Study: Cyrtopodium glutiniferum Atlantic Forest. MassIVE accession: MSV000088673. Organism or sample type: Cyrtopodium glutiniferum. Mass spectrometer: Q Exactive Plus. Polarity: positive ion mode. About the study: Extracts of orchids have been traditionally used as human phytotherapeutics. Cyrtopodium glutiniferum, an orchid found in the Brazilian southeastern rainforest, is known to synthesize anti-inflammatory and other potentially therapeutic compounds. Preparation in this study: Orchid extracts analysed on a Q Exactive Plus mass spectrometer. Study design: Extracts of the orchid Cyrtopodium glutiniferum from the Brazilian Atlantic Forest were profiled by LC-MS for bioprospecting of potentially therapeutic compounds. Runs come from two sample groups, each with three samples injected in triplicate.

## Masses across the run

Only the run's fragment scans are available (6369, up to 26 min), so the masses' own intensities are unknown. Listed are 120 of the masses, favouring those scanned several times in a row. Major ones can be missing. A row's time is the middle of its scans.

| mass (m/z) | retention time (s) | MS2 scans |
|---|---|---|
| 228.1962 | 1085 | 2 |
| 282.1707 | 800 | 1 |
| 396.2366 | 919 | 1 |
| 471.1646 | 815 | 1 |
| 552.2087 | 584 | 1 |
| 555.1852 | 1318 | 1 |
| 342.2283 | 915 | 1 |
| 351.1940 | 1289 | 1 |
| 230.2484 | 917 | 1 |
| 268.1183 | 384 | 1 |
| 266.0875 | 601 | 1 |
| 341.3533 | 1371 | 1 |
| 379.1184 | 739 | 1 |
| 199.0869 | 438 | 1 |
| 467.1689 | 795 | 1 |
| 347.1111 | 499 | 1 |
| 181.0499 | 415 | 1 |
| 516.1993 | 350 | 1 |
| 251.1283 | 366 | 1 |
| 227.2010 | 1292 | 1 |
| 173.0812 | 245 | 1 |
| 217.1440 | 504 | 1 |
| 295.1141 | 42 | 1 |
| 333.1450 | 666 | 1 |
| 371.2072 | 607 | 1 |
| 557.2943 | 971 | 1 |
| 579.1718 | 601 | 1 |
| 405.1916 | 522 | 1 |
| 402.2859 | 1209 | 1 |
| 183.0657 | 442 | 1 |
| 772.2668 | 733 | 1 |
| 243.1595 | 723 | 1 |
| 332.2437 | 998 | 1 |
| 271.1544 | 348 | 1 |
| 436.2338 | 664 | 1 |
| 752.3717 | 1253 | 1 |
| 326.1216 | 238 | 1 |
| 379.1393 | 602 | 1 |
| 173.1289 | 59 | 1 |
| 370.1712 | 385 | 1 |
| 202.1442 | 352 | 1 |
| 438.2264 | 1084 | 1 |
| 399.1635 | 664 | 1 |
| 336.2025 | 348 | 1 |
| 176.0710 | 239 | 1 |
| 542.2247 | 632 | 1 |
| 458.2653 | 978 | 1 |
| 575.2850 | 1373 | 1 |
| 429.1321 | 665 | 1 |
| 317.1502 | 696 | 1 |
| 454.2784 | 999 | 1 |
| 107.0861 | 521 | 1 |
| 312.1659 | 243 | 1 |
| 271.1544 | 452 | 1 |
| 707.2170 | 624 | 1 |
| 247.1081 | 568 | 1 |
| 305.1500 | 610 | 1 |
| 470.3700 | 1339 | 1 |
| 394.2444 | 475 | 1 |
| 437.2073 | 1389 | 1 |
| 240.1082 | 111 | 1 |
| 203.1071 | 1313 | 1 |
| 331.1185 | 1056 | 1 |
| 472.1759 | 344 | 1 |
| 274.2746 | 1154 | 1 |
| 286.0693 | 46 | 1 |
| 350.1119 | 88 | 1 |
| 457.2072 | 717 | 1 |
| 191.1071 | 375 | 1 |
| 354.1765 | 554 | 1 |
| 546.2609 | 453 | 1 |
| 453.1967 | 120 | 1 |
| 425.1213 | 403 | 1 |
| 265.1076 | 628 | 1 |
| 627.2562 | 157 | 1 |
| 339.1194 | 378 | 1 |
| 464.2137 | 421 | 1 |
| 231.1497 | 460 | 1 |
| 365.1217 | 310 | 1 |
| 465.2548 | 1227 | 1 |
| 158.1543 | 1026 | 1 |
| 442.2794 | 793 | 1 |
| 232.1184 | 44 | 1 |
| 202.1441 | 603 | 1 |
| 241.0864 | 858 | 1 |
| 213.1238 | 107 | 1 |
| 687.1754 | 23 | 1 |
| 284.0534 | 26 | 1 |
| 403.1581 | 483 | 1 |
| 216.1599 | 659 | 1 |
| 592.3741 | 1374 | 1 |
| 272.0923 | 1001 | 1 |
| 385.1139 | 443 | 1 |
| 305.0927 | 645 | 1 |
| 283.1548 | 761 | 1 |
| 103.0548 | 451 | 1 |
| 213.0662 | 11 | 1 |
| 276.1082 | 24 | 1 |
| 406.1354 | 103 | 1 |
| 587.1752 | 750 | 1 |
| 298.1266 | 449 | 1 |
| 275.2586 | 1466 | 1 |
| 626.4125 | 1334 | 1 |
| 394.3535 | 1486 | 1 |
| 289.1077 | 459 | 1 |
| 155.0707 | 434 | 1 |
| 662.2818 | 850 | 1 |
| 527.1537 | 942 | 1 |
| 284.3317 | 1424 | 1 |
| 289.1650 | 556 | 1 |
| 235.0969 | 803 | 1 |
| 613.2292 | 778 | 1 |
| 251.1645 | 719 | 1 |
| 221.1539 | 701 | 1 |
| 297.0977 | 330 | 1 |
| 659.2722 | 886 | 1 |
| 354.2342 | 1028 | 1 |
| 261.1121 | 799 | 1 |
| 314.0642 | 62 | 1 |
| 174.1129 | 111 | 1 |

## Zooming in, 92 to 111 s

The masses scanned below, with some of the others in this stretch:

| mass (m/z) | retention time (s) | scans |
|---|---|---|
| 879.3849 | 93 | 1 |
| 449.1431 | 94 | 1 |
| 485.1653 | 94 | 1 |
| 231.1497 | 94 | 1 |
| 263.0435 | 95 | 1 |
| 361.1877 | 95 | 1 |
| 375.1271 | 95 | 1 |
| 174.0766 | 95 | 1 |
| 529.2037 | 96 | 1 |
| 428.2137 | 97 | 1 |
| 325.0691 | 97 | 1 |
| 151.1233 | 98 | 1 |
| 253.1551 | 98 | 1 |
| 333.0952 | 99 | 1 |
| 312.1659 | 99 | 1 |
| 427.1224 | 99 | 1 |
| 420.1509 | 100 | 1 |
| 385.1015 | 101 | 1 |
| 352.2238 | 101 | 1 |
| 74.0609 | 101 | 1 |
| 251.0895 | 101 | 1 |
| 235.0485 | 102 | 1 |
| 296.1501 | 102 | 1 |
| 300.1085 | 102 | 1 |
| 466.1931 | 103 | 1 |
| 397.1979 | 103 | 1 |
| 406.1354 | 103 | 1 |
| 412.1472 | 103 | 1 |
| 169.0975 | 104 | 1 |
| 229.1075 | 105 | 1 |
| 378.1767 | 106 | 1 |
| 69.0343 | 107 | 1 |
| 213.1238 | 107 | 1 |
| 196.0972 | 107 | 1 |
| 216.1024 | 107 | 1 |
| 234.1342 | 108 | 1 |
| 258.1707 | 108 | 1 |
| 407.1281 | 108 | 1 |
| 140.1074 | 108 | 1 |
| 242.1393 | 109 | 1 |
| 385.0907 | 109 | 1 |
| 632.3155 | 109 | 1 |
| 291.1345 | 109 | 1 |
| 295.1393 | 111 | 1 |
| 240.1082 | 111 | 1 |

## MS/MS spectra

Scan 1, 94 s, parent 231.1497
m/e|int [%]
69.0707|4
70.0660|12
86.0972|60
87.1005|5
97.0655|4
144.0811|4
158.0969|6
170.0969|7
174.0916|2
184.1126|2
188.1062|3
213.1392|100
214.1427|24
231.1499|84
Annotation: Likely formula C14H18N2O ([M+H]+, ion C14H19N2O+).
Peak assignments: m/z 231.1499 C14H19N2O+ (precursor); m/z 213.1392 C14H17N2+ (loss of H2O); m/z 170.0969 C12H12N+ (loss of C2H7NO); m/z 158.0969 C11H12N+ (loss of C3H7NO); m/z 86.0972 C5H12N+; m/z 70.0660 C4H8N+

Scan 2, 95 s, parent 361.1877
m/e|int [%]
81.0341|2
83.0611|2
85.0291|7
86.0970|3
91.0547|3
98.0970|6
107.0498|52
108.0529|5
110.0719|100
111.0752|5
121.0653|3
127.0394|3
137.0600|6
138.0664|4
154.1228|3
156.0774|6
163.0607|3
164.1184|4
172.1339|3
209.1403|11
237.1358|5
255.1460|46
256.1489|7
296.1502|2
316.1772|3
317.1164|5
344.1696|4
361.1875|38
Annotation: Likely formula C18H24N4O4 ([M+H]+, ion C18H25N4O4+). Class: Carboxylic acids and derivatives.
Peak assignments: m/z 361.1875 C18H25N4O4+ (precursor); m/z 255.1460 C11H19N4O3+; m/z 237.1358 C11H17N4O2+; m/z 209.1403 C10H17N4O+; m/z 164.1184 C9H14N3+; m/z 156.0774 C6H10N3O2+; m/z 137.0600 C8H9O2+; m/z 110.0719 C5H8N3+; m/z 107.0498 C7H7O+; m/z 98.0970 C6H12N+; m/z 85.0291 C4H5O2+

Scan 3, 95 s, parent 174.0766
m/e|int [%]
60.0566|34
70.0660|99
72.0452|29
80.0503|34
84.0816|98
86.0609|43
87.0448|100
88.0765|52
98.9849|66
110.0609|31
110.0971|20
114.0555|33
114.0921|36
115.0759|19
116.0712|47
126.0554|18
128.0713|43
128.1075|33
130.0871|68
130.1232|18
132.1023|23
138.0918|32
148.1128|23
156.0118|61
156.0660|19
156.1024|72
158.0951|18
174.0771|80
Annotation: Composition C7H12NO4+; not identified further.
Peak assignments: m/z 174.0771 C7H12NO4+ (precursor); m/z 156.0660 C7H10NO3+ (loss of H2O); m/z 130.0871 C6H12NO2+ (loss of CO2); m/z 128.0713 C6H10NO2+ (loss of CH2O2); m/z 126.0554 C6H8NO2+ (loss of CH4O2); m/z 116.0712 C5H10NO2+ (loss of C2H2O2); m/z 115.0759 C6H11O2+ (loss of CHNO2); m/z 114.0555 C5H8NO2+ (loss of C2H4O2); m/z 110.0609 C6H8NO+ (loss of CH2O2 + H2O); m/z 88.0765 C4H10NO+ (loss of C3H2O3); m/z 87.0448 C4H7O2+ (loss of C3H5NO2); m/z 86.0609 C4H8NO+ (loss of C3H4O3); m/z 84.0816 C5H10N+ (loss of C2H2O4); m/z 80.0503 C5H6N+ (loss of C2H6O4); m/z 72.0452 C3H6NO+; m/z 70.0660 C4H8N+

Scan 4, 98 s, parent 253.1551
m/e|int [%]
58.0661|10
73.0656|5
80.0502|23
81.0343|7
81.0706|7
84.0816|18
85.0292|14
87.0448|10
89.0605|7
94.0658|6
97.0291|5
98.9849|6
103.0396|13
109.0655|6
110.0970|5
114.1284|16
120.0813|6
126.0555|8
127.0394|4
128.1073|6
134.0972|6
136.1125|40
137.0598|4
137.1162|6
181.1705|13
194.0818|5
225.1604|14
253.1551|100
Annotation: Ion C13H21N2O3+; neutral C13H20N2O3, RDBE 5; structure open.
Peak assignments: m/z 253.1551 C13H21N2O3+ (precursor); m/z 225.1604 C12H21N2O2+ (loss of CO); m/z 194.0818 C10H12NO3+ (loss of C3H9N); m/z 181.1705 C11H21N2+ (loss of C2O3); m/z 137.0598 C8H9O2+; m/z 136.1125 C9H14N+; m/z 134.0972 C9H12N+; m/z 128.1073 C7H14NO+; m/z 127.0394 C6H7O3+; m/z 126.0555 C6H8NO2+; m/z 120.0813 C8H10N+; m/z 114.1284 C7H16N+; m/z 110.0970 C7H12N+; m/z 109.0655 C7H9O+; m/z 103.0396 C4H7O3+; m/z 97.0291 C5H5O2+; m/z 94.0658 C6H8N+; m/z 87.0448 C4H7O2+; m/z 85.0292 C4H5O2+; m/z 84.0816 C5H10N+; m/z 81.0706 C6H9+; m/z 81.0343 C5H5O+; m/z 80.0502 C5H6N+; m/z 73.0656 C4H9O+; m/z 58.0661 C3H8N+

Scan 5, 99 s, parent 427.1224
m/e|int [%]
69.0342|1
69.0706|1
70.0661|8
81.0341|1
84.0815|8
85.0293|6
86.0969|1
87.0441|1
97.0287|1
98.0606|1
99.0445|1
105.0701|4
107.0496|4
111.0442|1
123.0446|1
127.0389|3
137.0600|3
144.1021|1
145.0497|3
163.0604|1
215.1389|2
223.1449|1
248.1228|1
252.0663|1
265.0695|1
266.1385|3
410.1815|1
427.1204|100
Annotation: Mass differences fit C6H10O5 to 265.0695. Low-mass fragments fit 123.0446 C7H7O2+, 111.0442 C6H7O2+, 107.0496 C7H7O+, 105.0701 C8H9+, 99.0445 C5H7O2+, 98.0606 C5H8NO+, 97.0287 C5H5O2+, 87.0441 C4H7O2+, 86.0969 C5H12N+, 85.0293 C4H5O2+, 84.0815 C5H10N+, 81.0341 C5H5O+, 69.0706 C5H9+, 69.0342 C4H5O+. Possible markers: 84.0815 (lysine or pipecolate immonium). Formula: undetermined. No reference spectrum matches.

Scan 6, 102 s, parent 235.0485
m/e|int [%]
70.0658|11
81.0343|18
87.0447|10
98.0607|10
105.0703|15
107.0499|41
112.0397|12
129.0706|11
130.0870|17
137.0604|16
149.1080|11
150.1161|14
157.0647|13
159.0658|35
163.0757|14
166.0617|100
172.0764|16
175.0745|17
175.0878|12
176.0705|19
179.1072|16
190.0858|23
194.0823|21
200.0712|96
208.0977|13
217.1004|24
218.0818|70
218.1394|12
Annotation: Ion formula probably C9H12KN2O3+. Another ion of the same compound would help confirm this.

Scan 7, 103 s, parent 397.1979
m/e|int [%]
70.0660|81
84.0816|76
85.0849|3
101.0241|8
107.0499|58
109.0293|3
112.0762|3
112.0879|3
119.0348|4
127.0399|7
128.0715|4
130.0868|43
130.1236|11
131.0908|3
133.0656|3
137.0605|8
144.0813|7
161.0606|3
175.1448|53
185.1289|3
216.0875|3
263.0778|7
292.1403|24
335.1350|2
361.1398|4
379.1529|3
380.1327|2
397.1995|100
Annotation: Low-mass fragments fit 144.0813 C10H10N+, 137.0605 C8H9O2+, 130.1236 C7H16NO+, 130.0868 C6H12NO2+, 127.0399 C6H7O3+, 107.0499 C7H7O+, 101.0241 C4H5O3+, 84.0816 C5H10N+. Possible markers: 84.0816 (lysine or pipecolate immonium). Formula: undetermined. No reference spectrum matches.

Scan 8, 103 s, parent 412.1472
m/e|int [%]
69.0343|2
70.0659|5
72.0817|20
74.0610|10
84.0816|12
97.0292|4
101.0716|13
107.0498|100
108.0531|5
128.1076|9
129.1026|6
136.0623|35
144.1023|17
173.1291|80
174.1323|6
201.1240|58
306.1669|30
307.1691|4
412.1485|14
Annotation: Low-mass fragments fit 173.1291 C8H17N2O2+, 144.1023 C7H14NO2+, 136.0623 C5H6N5+, 129.1026 C6H13N2O+, 128.1076 C7H14NO+, 107.0498 C7H7O+, 101.0716 C4H9N2O+, 84.0816 C5H10N+, 70.0659 C4H8N+. Possible markers: 136.0623 (protonated adenine). Candidate ion formulas, none certain: C16H22N5O8+, score 0.24. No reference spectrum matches.

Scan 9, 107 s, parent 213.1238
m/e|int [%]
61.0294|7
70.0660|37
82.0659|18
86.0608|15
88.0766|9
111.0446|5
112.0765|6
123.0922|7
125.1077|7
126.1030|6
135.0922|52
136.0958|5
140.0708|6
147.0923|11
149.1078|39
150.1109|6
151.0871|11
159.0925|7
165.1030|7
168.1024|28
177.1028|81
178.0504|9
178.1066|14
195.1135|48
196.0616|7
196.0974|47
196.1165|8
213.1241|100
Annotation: Composition C10H17N2O3+; not identified further.
Peak assignments: m/z 213.1241 C10H17N2O3+ (precursor); m/z 196.0974 C10H14NO3+ (loss of NH3); m/z 195.1135 C10H15N2O2+ (loss of H2O); m/z 177.1028 C10H13N2O+ (loss of 2 H2O); m/z 168.1024 C9H14NO2+ (loss of CH3NO); m/z 165.1030 C9H13N2O+ (loss of CH4O2); m/z 159.0925 C10H11N2+ (loss of 3 H2O); m/z 151.0871 C8H11N2O+ (loss of C2H6O2); m/z 149.1078 C9H13N2+ (loss of CH2O2 + H2O); m/z 147.0923 C9H11N2+; m/z 140.0708 C7H10NO2+ (loss of C3H7NO); m/z 135.0922 C8H11N2+ (loss of C2H6O3); m/z 125.1077 C7H13N2+ (loss of C3H4O3); m/z 123.0922 C7H11N2+ (loss of C3H6O3); m/z 112.0765 C6H10NO+; m/z 111.0446 C6H7O2+; m/z 88.0766 C4H10NO+; m/z 86.0608 C4H8NO+; m/z 82.0659 C5H8N+; m/z 70.0660 C4H8N+; m/z 61.0294 C2H5O2+

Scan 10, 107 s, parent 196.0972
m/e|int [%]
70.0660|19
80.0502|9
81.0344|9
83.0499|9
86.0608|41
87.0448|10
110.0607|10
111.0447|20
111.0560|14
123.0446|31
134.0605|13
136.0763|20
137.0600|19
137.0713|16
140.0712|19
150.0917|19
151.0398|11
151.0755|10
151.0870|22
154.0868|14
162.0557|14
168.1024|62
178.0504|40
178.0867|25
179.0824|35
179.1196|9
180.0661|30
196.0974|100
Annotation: Composition C10H14NO3+; not identified further.
Peak assignments: m/z 196.0974 C10H14NO3+ (precursor); m/z 180.0661 C9H10NO3+ (loss of CH4); m/z 178.0867 C10H12NO2+ (loss of H2O); m/z 168.1024 C9H14NO2+ (loss of CO); m/z 162.0557 C9H8NO2+; m/z 154.0868 C8H12NO2+ (loss of C2H2O); m/z 151.0755 C9H11O2+ (loss of CH3NO); m/z 151.0398 C8H7O3+ (loss of C2H7N); m/z 150.0917 C9H12NO+ (loss of CH2O2); m/z 140.0712 C7H10NO2+ (loss of C3H4O); m/z 137.0600 C8H9O2+ (loss of C2H5NO); m/z 136.0763 C8H10NO+ (loss of C2H4O2); m/z 134.0605 C8H8NO+ (loss of C2H6O2); m/z 123.0446 C7H7O2+ (loss of C3H7NO); m/z 111.0447 C6H7O2+ (loss of C4H7NO); m/z 110.0607 C6H8NO+ (loss of C4H6O2); m/z 87.0448 C4H7O2+; m/z 86.0608 C4H8NO+; m/z 83.0499 C5H7O+; m/z 81.0344 C5H5O+; m/z 80.0502 C5H6N+; m/z 70.0660 C4H8N+

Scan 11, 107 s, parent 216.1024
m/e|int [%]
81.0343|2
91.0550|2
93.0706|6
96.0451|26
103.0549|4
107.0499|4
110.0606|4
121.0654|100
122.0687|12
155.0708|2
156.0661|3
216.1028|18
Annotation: Likely formula C13H13NO2 ([M+H]+, ion C13H14NO2+).
Peak assignments: m/z 216.1028 C13H14NO2+ (precursor); m/z 121.0654 C8H9O+ (loss of C5H5NO); m/z 96.0451 C5H6NO+; m/z 93.0706 C7H9+

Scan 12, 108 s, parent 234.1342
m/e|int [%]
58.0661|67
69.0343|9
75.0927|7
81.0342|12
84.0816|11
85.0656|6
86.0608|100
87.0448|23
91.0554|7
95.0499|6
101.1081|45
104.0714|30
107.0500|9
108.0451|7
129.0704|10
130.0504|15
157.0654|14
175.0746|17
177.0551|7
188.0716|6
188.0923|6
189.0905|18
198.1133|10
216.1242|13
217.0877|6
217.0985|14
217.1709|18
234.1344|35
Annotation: Tentatively Hopantenic acid, CC(C)(CO)C(O)C(=O)NCCCC(=O)O or a related isomer (C10H19NO5, [M+H]+).
Peak assignments: m/z 234.1344 C10H20NO5+ (precursor); m/z 216.1242 C10H18NO4+ (loss of H2O); m/z 198.1133 C10H16NO3+ (loss of 2 H2O); m/z 188.0923 C8H14NO4+ (loss of C2H6O); m/z 130.0504 C5H8NO3+; m/z 108.0451 C6H6NO+; m/z 107.0500 C7H7O+; m/z 104.0714 C4H10NO2+; m/z 95.0499 C6H7O+; m/z 91.0554 C7H7+; m/z 87.0448 C4H7O2+; m/z 86.0608 C4H8NO+; m/z 85.0656 C5H9O+; m/z 84.0816 C5H10N+; m/z 81.0342 C5H5O+; m/z 69.0343 C4H5O+; m/z 58.0661 C3H8N+
Chance of each structure for C10H19NO5 [M+H]+: Hopantenic acid, CC(C)(CO)C(O)C(=O)NCCCC(=O)O: 25%; other: 75%

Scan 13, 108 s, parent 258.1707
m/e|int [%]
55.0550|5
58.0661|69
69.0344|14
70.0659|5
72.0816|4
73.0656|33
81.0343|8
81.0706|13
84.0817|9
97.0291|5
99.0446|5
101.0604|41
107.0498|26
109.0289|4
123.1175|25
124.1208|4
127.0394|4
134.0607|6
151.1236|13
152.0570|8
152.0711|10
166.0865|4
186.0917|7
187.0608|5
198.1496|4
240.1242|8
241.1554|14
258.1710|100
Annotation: Composition C13H24NO4+; not identified further.
Peak assignments: m/z 258.1710 C13H24NO4+ (precursor); m/z 198.1496 C11H20NO2+ (loss of C2H4O2); m/z 134.0607 C8H8NO+; m/z 127.0394 C6H7O3+; m/z 123.1175 C9H15+; m/z 109.0289 C6H5O2+; m/z 107.0498 C7H7O+; m/z 101.0604 C5H9O2+; m/z 99.0446 C5H7O2+; m/z 97.0291 C5H5O2+; m/z 84.0817 C5H10N+; m/z 81.0706 C6H9+; m/z 81.0343 C5H5O+; m/z 73.0656 C4H9O+; m/z 72.0816 C4H10N+; m/z 70.0659 C4H8N+; m/z 69.0344 C4H5O+; m/z 58.0661 C3H8N+; m/z 55.0550 C4H7+

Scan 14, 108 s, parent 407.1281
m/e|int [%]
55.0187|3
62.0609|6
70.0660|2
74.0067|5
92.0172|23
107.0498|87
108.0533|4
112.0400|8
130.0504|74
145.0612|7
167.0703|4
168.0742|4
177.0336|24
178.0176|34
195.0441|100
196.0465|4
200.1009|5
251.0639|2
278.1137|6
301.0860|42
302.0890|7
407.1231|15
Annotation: Likely formula C19H22N2O6S ([M+H]+, ion C19H23N2O6S+).
Peak assignments: m/z 301.0860 C12H17N2O5S+; m/z 195.0441 C5H11N2O4S+; m/z 178.0176 C5H8NO4S+; m/z 167.0703 C9H11O3+; m/z 145.0612 C5H9N2O3+; m/z 130.0504 C5H8NO3+; m/z 112.0400 C5H6NO2+; m/z 107.0498 C7H7O+; m/z 92.0172 C2H6NOS+; m/z 74.0067 C2H4NS+; m/z 62.0609 C2H8NO+

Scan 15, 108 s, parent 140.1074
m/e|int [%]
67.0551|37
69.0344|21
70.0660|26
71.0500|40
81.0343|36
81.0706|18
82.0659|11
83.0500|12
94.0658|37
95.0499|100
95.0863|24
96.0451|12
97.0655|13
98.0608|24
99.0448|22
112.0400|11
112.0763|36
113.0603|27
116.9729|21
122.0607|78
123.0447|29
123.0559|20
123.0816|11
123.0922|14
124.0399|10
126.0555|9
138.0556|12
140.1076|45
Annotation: Composition C8H14NO+; not identified further.
Peak assignments: m/z 140.1076 C8H14NO+ (precursor); m/z 123.0816 C8H11O+ (loss of NH3); m/z 112.0763 C6H10NO+ (loss of C2H4); m/z 98.0608 C5H8NO+ (loss of C3H6); m/z 97.0655 C6H9O+ (loss of C2H5N); m/z 96.0451 C5H6NO+ (loss of C3H8); m/z 95.0863 C7H11+ (loss of CH3NO); m/z 95.0499 C6H7O+ (loss of C2H7N); m/z 94.0658 C6H8N+ (loss of C2H6O); m/z 83.0500 C5H7O+ (loss of C3H7N); m/z 82.0659 C5H8N+ (loss of C3H6O); m/z 81.0706 C6H9+ (loss of C2H5NO); m/z 81.0343 C5H5O+ (loss of C3H9N); m/z 71.0500 C4H7O+ (loss of C4H7N); m/z 70.0660 C4H8N+ (loss of C4H6O); m/z 69.0344 C4H5O+ (loss of C4H9N); m/z 67.0551 C5H7+ (loss of C3H7NO)

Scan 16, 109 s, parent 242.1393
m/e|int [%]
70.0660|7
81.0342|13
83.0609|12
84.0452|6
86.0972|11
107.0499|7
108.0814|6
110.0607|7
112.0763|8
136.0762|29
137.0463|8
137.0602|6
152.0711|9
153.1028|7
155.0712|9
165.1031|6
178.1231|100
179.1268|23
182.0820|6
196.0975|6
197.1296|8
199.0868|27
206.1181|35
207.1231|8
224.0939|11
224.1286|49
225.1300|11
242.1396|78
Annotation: Composition C12H20NO4+; not identified further.
Peak assignments: m/z 242.1396 C12H20NO4+ (precursor); m/z 224.1286 C12H18NO3+ (loss of H2O); m/z 206.1181 C12H16NO2+ (loss of 2 H2O); m/z 196.0975 C10H14NO3+ (loss of C2H6O); m/z 182.0820 C9H12NO3+ (loss of C3H8O); m/z 178.1231 C11H16NO+ (loss of CH2O2 + H2O); m/z 155.0712 C8H11O3+ (loss of C4H9NO); m/z 152.0711 C8H10NO2+ (loss of C4H10O2); m/z 137.0602 C8H9O2+; m/z 136.0762 C8H10NO+; m/z 112.0763 C6H10NO+; m/z 110.0607 C6H8NO+; m/z 108.0814 C7H10N+; m/z 107.0499 C7H7O+; m/z 86.0972 C5H12N+; m/z 84.0452 C4H6NO+; m/z 81.0342 C5H5O+; m/z 70.0660 C4H8N+

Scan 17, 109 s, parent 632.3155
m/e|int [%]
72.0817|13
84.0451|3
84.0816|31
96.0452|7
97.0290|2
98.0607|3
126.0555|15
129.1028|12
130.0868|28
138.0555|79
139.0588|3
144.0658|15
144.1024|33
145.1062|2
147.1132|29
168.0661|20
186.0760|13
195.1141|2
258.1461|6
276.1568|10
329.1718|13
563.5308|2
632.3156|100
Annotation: Composition C27H46N5O12+; not identified further. Class: Carboxylic acids and derivatives.
Peak assignments: m/z 632.3156 C27H46N5O12+ (precursor); m/z 329.1718 C15H25N2O6+; m/z 276.1568 C11H22N3O5+; m/z 258.1461 C11H20N3O4+; m/z 186.0760 C6H10N4O3+•; m/z 168.0661 C8H10NO3+; m/z 147.1132 C6H15N2O2+; m/z 144.1024 C7H14NO2+; m/z 144.0658 C6H10NO3+; m/z 138.0555 C7H8NO2+; m/z 130.0868 C6H12NO2+; m/z 129.1028 C6H13N2O+; m/z 126.0555 C6H8NO2+; m/z 96.0452 C5H6NO+; m/z 84.0816 C5H10N+; m/z 84.0451 C4H6NO+; m/z 72.0817 C4H10N+

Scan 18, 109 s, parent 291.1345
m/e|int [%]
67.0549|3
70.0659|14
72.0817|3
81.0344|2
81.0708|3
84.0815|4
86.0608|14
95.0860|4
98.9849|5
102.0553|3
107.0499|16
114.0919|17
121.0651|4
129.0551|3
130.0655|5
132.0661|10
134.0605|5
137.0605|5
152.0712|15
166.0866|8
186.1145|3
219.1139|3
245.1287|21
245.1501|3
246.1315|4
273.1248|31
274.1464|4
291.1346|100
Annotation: Composition C15H19N2O4+; not identified further.
Peak assignments: m/z 291.1346 C15H19N2O4+ (precursor); m/z 273.1248 C15H17N2O3+ (loss of H2O); m/z 219.1139 C12H15N2O2+ (loss of C3H4O2); m/z 186.1145 C9H16NO3+; m/z 166.0866 C9H12NO2+; m/z 152.0712 C8H10NO2+; m/z 137.0605 C8H9O2+; m/z 134.0605 C8H8NO+; m/z 132.0661 C5H10NO3+; m/z 130.0655 C9H8N+; m/z 129.0551 C6H9O3+; m/z 121.0651 C8H9O+; m/z 114.0919 C6H12NO+; m/z 107.0499 C7H7O+; m/z 102.0553 C4H8NO2+; m/z 95.0860 C7H11+; m/z 86.0608 C4H8NO+; m/z 84.0815 C5H10N+; m/z 81.0708 C6H9+; m/z 81.0344 C5H5O+; m/z 72.0817 C4H10N+; m/z 70.0659 C4H8N+; m/z 67.0549 C5H7+

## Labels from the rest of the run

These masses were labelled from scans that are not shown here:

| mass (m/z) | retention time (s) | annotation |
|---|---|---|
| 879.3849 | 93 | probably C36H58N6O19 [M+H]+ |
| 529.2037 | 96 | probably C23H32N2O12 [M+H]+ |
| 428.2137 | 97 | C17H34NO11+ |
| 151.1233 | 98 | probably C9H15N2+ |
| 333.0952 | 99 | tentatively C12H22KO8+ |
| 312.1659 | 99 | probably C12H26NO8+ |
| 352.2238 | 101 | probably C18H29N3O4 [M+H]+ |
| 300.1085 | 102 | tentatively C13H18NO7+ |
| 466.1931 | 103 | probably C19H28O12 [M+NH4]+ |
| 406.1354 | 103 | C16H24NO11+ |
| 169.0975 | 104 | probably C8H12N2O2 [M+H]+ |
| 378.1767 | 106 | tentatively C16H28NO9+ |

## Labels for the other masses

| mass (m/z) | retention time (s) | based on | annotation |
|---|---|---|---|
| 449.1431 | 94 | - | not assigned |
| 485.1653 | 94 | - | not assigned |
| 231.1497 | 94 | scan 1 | probably C14H18N2O [M+H]+ |
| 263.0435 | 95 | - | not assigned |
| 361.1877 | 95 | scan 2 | probably C18H24N4O4 [M+H]+ |
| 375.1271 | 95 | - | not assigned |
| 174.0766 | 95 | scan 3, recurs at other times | C7H12NO4+ (perhaps background, or a peak's tail) |
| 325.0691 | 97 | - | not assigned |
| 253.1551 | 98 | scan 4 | C13H21N2O3+ |
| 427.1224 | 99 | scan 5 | not assigned |
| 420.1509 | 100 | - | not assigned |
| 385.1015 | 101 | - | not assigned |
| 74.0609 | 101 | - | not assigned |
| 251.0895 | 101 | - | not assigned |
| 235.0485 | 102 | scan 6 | tentatively C9H12KN2O3+ |
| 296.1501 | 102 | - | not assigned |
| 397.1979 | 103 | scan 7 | not assigned |
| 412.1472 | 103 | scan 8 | not assigned |
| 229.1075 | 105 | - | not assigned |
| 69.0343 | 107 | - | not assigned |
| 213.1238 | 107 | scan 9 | C10H17N2O3+ |
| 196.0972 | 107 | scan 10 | C10H14NO3+ |
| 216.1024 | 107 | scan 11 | probably C13H13NO2 [M+H]+ |
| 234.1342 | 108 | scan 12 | tentatively Hopantenic acid or an isomer, C10H19NO5 [M+H]+ |
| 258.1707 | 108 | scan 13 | C13H24NO4+ |
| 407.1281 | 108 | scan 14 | probably C19H22N2O6S [M+H]+ |
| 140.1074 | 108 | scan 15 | C8H14NO+ |
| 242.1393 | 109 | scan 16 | C12H20NO4+ |
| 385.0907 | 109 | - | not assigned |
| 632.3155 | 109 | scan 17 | C27H46N5O12+ |
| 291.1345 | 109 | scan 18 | C15H19N2O4+ |
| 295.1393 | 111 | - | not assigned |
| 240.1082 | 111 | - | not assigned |